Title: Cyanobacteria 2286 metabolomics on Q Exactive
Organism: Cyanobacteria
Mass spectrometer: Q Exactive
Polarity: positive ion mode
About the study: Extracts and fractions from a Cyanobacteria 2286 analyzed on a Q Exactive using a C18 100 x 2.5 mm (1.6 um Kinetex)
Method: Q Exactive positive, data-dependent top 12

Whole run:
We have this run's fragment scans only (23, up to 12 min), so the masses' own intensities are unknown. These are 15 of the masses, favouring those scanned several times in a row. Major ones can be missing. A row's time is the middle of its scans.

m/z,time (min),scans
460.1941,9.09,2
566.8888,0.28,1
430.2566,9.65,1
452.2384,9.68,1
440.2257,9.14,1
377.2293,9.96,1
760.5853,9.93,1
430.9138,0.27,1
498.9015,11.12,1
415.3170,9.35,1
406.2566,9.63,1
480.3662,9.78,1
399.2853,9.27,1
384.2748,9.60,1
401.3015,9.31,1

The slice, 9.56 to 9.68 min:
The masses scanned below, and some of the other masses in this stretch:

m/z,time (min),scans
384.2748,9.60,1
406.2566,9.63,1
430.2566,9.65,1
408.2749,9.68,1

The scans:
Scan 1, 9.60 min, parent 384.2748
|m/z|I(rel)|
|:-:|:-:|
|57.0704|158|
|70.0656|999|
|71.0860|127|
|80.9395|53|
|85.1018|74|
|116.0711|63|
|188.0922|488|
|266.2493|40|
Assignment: Ion C21H38NO5+, likely [M+H]+ of C21H37NO5; structure open. Estimated probability 0.84. Class: Carboxylic acids and derivatives.
Peak formulas, by exact mass: 266.2493 C17H32NO+ | 188.0922 C8H14NO4+ | 116.0711 C5H10NO2+ | 85.1018 C6H13+ | 71.0860 C5H11+ | 70.0656 C4H8N+ | 57.0704 C4H9+

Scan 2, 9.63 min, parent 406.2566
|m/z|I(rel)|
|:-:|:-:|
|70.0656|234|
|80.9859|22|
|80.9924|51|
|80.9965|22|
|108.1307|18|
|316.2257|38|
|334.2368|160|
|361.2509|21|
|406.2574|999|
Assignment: Comes out with scan 1, and the two masses fit one molecule, C21H37NO5, as [M+H]+ there and [M+Na]+ here. The ion is then C21H37NNaO5+.
Peak formulas, by exact mass: 406.2574 C21H37NNaO5+ precursor | 316.2257 C18H31NNaO2+ loss of C3H6O3 | 80.9965 C4HO2+ | 70.0656 C4H8N+

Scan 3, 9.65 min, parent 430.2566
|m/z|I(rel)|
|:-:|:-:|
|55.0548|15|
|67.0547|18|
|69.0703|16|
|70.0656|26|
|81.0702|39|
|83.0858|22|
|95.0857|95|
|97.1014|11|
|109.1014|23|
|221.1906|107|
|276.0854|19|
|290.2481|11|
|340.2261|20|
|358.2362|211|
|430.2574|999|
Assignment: Ion formula probably C23H37NNaO5+. Estimated probability 0.56.
Peak formulas, by exact mass: 430.2574 C23H37NNaO5+ precursor | 358.2362 C20H33NNaO3+ loss of C3H4O2 | 290.2481 C19H32NO+ | 276.0854 C12H15NNaO5+ | 221.1906 C15H25O+ | 109.1014 C8H13+ | 97.1014 C7H13+ | 95.0857 C7H11+ | 83.0858 C6H11+ | 81.0702 C6H9+ | 70.0656 C4H8N+ | 69.0703 C5H9+ | 67.0547 C5H7+ | 55.0548 C4H7+

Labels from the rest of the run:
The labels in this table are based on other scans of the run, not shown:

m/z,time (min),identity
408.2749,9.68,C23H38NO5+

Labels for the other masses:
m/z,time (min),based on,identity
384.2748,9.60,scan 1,probably C21H37NO5 [M+H]+
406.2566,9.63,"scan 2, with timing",probably [M+Na]+ of the molecule that gives 384.2748 (C21H37NO5)
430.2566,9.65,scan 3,tentatively C23H37NNaO5+

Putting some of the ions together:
- At 9.60 min, 2 masses probably come from one molecule, C21H37NO5: 384.2748 [M+H]+ and 406.2566 [M+Na]+.